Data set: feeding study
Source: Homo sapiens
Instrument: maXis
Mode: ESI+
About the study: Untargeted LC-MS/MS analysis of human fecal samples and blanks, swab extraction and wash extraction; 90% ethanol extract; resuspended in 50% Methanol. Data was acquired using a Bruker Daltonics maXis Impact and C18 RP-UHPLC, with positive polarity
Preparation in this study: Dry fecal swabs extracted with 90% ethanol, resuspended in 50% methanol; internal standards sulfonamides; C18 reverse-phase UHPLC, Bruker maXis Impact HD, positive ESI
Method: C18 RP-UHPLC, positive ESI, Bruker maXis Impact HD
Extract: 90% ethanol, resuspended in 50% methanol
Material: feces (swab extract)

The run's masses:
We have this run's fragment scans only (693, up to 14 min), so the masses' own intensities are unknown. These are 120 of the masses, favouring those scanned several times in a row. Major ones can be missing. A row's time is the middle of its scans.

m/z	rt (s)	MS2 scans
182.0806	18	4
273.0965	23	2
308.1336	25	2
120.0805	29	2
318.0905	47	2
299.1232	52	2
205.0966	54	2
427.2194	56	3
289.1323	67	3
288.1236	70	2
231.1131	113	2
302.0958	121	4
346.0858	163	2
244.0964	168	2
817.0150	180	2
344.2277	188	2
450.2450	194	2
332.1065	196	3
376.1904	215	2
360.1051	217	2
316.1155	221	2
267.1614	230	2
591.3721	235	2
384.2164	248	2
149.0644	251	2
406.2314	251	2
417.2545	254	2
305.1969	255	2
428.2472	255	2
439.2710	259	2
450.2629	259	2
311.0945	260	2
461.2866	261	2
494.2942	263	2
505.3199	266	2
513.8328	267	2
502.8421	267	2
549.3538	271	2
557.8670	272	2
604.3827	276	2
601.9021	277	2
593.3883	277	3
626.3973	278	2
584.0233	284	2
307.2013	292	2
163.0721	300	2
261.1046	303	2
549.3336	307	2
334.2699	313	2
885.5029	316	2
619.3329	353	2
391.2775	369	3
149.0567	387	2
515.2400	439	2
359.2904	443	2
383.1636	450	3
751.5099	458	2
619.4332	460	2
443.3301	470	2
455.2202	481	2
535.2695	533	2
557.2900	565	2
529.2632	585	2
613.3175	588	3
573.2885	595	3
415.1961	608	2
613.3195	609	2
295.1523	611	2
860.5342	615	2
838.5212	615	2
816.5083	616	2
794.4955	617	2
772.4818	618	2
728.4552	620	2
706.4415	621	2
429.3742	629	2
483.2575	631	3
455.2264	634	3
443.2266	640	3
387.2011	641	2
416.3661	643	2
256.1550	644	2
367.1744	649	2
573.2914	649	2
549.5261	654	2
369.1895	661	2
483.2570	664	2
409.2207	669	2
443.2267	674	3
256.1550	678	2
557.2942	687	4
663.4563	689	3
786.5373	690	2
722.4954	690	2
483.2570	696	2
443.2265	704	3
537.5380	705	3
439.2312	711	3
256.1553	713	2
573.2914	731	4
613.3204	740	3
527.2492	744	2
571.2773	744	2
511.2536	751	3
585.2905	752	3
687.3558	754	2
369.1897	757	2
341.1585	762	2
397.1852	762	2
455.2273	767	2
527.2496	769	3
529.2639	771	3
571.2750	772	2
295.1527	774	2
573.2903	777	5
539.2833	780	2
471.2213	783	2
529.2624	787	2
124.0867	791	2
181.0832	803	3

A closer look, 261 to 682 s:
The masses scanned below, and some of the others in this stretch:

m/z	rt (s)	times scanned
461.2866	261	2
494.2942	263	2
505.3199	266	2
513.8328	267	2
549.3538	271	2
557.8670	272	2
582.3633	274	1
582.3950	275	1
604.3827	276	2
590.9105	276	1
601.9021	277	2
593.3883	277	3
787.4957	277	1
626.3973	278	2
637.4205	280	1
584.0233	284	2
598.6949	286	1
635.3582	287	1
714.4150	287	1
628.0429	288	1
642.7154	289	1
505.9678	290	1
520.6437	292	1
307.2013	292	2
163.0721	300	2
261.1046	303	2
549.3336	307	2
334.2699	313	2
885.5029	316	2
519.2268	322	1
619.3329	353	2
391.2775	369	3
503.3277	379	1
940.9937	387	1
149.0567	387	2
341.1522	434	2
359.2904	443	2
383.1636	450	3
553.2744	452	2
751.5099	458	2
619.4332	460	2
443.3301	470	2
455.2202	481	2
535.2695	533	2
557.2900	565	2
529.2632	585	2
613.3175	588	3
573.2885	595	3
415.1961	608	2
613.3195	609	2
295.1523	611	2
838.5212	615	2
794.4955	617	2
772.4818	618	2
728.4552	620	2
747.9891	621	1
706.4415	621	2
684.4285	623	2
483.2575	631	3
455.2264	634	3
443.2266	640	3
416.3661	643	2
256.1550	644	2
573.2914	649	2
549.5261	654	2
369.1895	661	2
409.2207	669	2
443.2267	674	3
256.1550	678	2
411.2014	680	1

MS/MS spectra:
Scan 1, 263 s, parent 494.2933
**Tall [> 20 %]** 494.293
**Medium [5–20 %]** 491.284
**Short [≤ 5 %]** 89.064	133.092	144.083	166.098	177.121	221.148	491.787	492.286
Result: Tentative composition C27H44NO5S+. A better scan would help confirm this.

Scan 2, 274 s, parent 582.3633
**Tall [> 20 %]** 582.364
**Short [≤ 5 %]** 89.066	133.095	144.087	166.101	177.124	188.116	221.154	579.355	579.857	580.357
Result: Tentative composition C31H52NO9+. A better scan would help confirm this.

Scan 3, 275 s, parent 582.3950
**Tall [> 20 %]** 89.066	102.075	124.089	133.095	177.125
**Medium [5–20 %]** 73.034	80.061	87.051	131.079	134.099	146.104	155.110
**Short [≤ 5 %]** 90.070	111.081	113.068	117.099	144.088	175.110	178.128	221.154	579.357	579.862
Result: Fragments with one fitting formula: 133.095 C5H13N2O2+, 131.079 C5H11N2O2+.

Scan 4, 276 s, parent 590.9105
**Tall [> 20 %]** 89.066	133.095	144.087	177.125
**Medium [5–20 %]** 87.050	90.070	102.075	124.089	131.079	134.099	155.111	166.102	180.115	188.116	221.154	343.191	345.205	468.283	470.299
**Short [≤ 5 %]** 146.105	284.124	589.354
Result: Fragments with one fitting formula: 133.095 C5H13N2O2+, 131.079 C5H11N2O2+.

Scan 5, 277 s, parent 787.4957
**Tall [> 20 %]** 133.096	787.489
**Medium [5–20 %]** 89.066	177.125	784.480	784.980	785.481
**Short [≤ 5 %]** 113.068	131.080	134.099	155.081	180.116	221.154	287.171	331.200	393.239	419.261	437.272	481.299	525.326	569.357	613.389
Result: Fragments with one fitting formula: 133.096 C5H13N2O2+, 131.080 C5H11N2O2+.

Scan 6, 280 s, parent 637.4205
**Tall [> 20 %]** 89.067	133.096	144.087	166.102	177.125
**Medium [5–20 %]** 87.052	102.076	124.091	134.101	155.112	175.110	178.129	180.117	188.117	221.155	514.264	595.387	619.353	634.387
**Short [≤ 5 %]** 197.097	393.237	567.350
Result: Tentative composition C36H58N2NaO6+. Another ion of the same compound would help confirm this.
Peak assignments: m/z 221.155 C14H21O2+; m/z 197.097 C14H13O+; m/z 133.096 C5H13N2O2+

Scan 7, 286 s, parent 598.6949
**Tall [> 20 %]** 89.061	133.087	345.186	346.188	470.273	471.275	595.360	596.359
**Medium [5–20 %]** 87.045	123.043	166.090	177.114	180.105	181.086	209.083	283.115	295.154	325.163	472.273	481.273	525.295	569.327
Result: Fragments with one fitting formula: 89.061 C4H9O2+, 87.045 C4H7O2+. Often a marker: 89.061 (polyethylene glycol unit); isomers are possible.

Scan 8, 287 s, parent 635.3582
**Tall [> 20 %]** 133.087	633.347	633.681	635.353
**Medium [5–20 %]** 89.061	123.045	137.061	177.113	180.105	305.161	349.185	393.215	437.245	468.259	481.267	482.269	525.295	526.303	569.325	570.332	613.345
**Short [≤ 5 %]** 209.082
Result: Fragments with one fitting formula: 89.061 C4H9O2+. Often a marker: 89.061 (polyethylene glycol unit); isomers are possible.

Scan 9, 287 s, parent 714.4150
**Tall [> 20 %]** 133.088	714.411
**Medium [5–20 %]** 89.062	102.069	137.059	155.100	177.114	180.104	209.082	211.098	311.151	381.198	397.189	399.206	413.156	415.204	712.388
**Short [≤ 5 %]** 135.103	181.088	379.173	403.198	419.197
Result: Unknown.

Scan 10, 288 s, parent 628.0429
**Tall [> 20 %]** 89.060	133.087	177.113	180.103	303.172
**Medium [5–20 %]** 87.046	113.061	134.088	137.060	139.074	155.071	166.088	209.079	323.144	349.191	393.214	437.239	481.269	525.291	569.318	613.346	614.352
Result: Fragments with one fitting formula: 89.060 C4H9O2+. Often a marker: 89.060 (polyethylene glycol unit); isomers are possible.

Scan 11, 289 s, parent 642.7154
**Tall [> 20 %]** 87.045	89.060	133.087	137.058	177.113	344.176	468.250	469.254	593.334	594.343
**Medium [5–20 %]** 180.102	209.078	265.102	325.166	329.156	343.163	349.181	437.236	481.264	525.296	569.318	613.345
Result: Fragments with one fitting formula: 89.060 C4H9O2+, 87.045 C4H7O2+. Often a marker: 89.060 (polyethylene glycol unit); isomers are possible.

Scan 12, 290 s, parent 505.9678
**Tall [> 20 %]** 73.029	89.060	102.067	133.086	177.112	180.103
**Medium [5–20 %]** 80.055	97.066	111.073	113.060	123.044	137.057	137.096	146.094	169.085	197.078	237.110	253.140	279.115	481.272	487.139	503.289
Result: Fragments with one fitting formula: 89.060 C4H9O2+, 73.029 C3H5O2+. Often a marker: 89.060 (polyethylene glycol unit); isomers are possible.

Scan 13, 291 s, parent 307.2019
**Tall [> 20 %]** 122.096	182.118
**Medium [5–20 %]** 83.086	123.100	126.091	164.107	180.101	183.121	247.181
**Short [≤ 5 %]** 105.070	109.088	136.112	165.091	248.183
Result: Tentative composition C17H27N2O3+.
Peak assignments: m/z 247.181 C15H23N2O+ (loss of C2H4O2); m/z 182.118 C10H16NO2+; m/z 180.101 C10H14NO2+; m/z 164.107 C10H14NO+; m/z 126.091 C7H12NO+; m/z 122.096 C8H12N+; m/z 83.086 C6H11+

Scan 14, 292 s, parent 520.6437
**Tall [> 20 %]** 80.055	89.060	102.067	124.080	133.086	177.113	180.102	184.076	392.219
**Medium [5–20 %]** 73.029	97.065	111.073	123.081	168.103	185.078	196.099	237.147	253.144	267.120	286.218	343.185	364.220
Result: Fragments with one fitting formula: 89.060 C4H9O2+, 73.029 C3H5O2+. Often a marker: 89.060 (polyethylene glycol unit); isomers are possible.

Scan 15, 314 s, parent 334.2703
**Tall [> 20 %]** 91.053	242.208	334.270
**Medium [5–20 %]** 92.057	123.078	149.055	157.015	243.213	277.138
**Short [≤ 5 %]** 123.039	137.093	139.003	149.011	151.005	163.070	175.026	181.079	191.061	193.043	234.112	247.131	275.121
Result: [M]+ of C21H36NO2; a weak lead is 16-pyridin-1-ium-1-ylhexadecanoic acid, O=C(O)CCCCCCCCCCCCCCC[n+]1ccccc1 or something close to it. A better scan would help confirm this.
Peak assignments: m/z 334.270 precursor; m/z 242.208 C14H28NO2+ (loss of C7H8); m/z 91.053 C7H7+

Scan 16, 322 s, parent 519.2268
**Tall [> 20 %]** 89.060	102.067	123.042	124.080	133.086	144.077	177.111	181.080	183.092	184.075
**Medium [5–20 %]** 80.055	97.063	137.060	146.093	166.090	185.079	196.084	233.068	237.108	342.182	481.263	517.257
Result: Fragments with one fitting formula: 89.060 C4H9O2+. Often a marker: 89.060 (polyethylene glycol unit); isomers are possible.

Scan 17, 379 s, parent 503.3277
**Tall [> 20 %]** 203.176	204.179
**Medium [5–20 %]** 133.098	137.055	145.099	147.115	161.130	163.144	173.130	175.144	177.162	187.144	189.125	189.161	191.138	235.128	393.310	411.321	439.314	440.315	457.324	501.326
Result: Tentative composition C30H45O6+. What was isolated is the M+2 isotope of that ion.

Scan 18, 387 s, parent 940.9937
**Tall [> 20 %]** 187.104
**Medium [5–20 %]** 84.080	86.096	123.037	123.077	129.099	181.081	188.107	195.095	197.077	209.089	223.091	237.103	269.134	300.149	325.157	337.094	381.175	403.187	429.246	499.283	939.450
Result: Fragments with one fitting formula: 86.096 C5H12N+, 84.080 C5H10N+.

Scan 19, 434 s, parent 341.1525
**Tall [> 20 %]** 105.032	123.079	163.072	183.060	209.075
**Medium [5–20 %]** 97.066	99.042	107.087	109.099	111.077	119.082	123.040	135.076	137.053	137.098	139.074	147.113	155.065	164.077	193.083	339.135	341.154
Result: Fragments with one fitting formula: 107.087 C8H11+, 97.066 C6H9O+.

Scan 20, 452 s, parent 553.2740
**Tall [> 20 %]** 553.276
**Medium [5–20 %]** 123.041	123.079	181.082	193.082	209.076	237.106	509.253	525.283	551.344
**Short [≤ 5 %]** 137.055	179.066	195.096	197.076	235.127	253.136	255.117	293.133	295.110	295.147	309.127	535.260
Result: Tentative formulas, best first: C27H41N2O10+, score 0.21. Mass differences fit H2O to 535.260.

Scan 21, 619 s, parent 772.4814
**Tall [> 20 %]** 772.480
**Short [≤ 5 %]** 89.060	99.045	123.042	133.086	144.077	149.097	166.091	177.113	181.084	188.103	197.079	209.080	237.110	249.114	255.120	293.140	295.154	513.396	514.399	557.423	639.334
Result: Fragments with one fitting formula: 99.045 C5H7O2+, 89.060 C4H9O2+. Often a marker: 89.060 (polyethylene glycol unit); isomers are possible.

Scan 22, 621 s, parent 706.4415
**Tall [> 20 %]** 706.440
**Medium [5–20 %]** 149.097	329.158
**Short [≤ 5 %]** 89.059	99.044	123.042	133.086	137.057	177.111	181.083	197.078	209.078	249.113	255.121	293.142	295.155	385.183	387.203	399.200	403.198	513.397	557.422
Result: Fragments with one fitting formula: 89.059 C4H9O2+. Often a marker: 89.059 (polyethylene glycol unit); isomers are possible.

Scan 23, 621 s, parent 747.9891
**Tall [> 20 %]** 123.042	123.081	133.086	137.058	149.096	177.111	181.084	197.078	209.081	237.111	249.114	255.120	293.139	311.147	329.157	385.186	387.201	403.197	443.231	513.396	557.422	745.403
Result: Unassigned.

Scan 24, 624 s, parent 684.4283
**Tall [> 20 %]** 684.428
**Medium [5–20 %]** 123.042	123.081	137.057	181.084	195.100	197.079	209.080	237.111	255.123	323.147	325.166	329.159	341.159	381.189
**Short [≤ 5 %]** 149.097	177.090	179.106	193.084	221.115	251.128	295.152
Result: Tentative formulas, best first: C43H58NO6+, score 0.10.

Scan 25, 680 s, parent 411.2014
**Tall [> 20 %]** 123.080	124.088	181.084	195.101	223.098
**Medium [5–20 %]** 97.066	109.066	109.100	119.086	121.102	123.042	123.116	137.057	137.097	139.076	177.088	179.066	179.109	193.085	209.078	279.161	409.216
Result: Tentative formulas, best first: C21H31O8+, score 0.56. If right, neutral C21H30O8, [M+H]+. Under C21H31O8+: fragments: 279.161 C16H23O4+, 223.098 C12H15O4+, 193.085 C11H13O3+, 139.076 C8H11O2+, 137.097 C9H13O+, 123.116 C9H15+, 121.102 C9H13+, 119.086 C9H11+, 109.100 C8H13+, 109.066 C7H9O+, 97.066 C6H9O+. Mass differences fit C5H8O4 to 279.161.

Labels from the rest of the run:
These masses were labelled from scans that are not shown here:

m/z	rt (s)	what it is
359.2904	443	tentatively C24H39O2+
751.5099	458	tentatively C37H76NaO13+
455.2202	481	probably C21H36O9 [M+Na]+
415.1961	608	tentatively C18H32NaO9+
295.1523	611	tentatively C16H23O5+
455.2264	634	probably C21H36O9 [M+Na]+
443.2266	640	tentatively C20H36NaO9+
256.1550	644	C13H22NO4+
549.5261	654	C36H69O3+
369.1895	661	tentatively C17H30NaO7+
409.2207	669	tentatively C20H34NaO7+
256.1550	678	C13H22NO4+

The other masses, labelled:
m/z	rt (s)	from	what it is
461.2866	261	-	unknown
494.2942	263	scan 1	tentatively C27H44NO5S+, in a PEG-type series, so probably a contaminant
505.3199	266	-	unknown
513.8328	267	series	probably a PEG-type polymer or detergent, in a series with steps of C2H4O
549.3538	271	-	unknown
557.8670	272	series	probably a PEG-type polymer or detergent, in a series with steps of C2H4O
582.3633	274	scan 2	tentatively C31H52NO9+
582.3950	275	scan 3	unknown
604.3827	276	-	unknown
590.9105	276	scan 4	unknown
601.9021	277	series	probably a PEG-type polymer or detergent, in a series with steps of C2H4O
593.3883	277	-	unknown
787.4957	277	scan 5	unknown
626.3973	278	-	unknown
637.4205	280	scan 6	tentatively C36H58N2NaO6+
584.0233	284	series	probably a PEG-type polymer or detergent, in a series with steps of C2H4O
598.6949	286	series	probably a PEG-type polymer or detergent, in a series with steps of C2H4O
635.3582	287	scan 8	unknown
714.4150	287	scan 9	unknown
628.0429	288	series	probably a PEG-type polymer or detergent, in a series with steps of C2H4O
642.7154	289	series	probably a PEG-type polymer or detergent, in a series with steps of C2H4O
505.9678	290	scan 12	unknown
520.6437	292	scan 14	unknown
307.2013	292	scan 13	tentatively C17H27N2O3+
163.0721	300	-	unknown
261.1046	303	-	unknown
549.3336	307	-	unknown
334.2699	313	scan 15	tentatively 16-pyridin-1-ium-1-ylhexadecanoic acid or an isomer, C21H36NO2 [M]+
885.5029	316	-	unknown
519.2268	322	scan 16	unknown
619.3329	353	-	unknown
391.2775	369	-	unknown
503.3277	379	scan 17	perhaps an isotope peak of C30H45O6+
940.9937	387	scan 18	unknown
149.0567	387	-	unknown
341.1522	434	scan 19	unknown
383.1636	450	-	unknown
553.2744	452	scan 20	unknown
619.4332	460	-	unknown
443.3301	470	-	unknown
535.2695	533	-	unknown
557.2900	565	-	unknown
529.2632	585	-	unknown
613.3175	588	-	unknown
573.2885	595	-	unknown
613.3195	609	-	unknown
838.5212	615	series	probably a PEG-type polymer or detergent, in a series with steps of C2H4O
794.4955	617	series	probably a PEG-type polymer or detergent, in a series with steps of C2H4O
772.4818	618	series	probably a PEG-type polymer or detergent, in a series with steps of C2H4O
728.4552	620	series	probably a PEG-type polymer or detergent, in a series with steps of C2H4O
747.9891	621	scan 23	unknown
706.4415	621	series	probably a PEG-type polymer or detergent, in a series with steps of C2H4O
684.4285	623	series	probably a PEG-type polymer or detergent, in a series with steps of C2H4O
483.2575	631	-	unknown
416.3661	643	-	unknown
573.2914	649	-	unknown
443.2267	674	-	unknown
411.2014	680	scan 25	unknown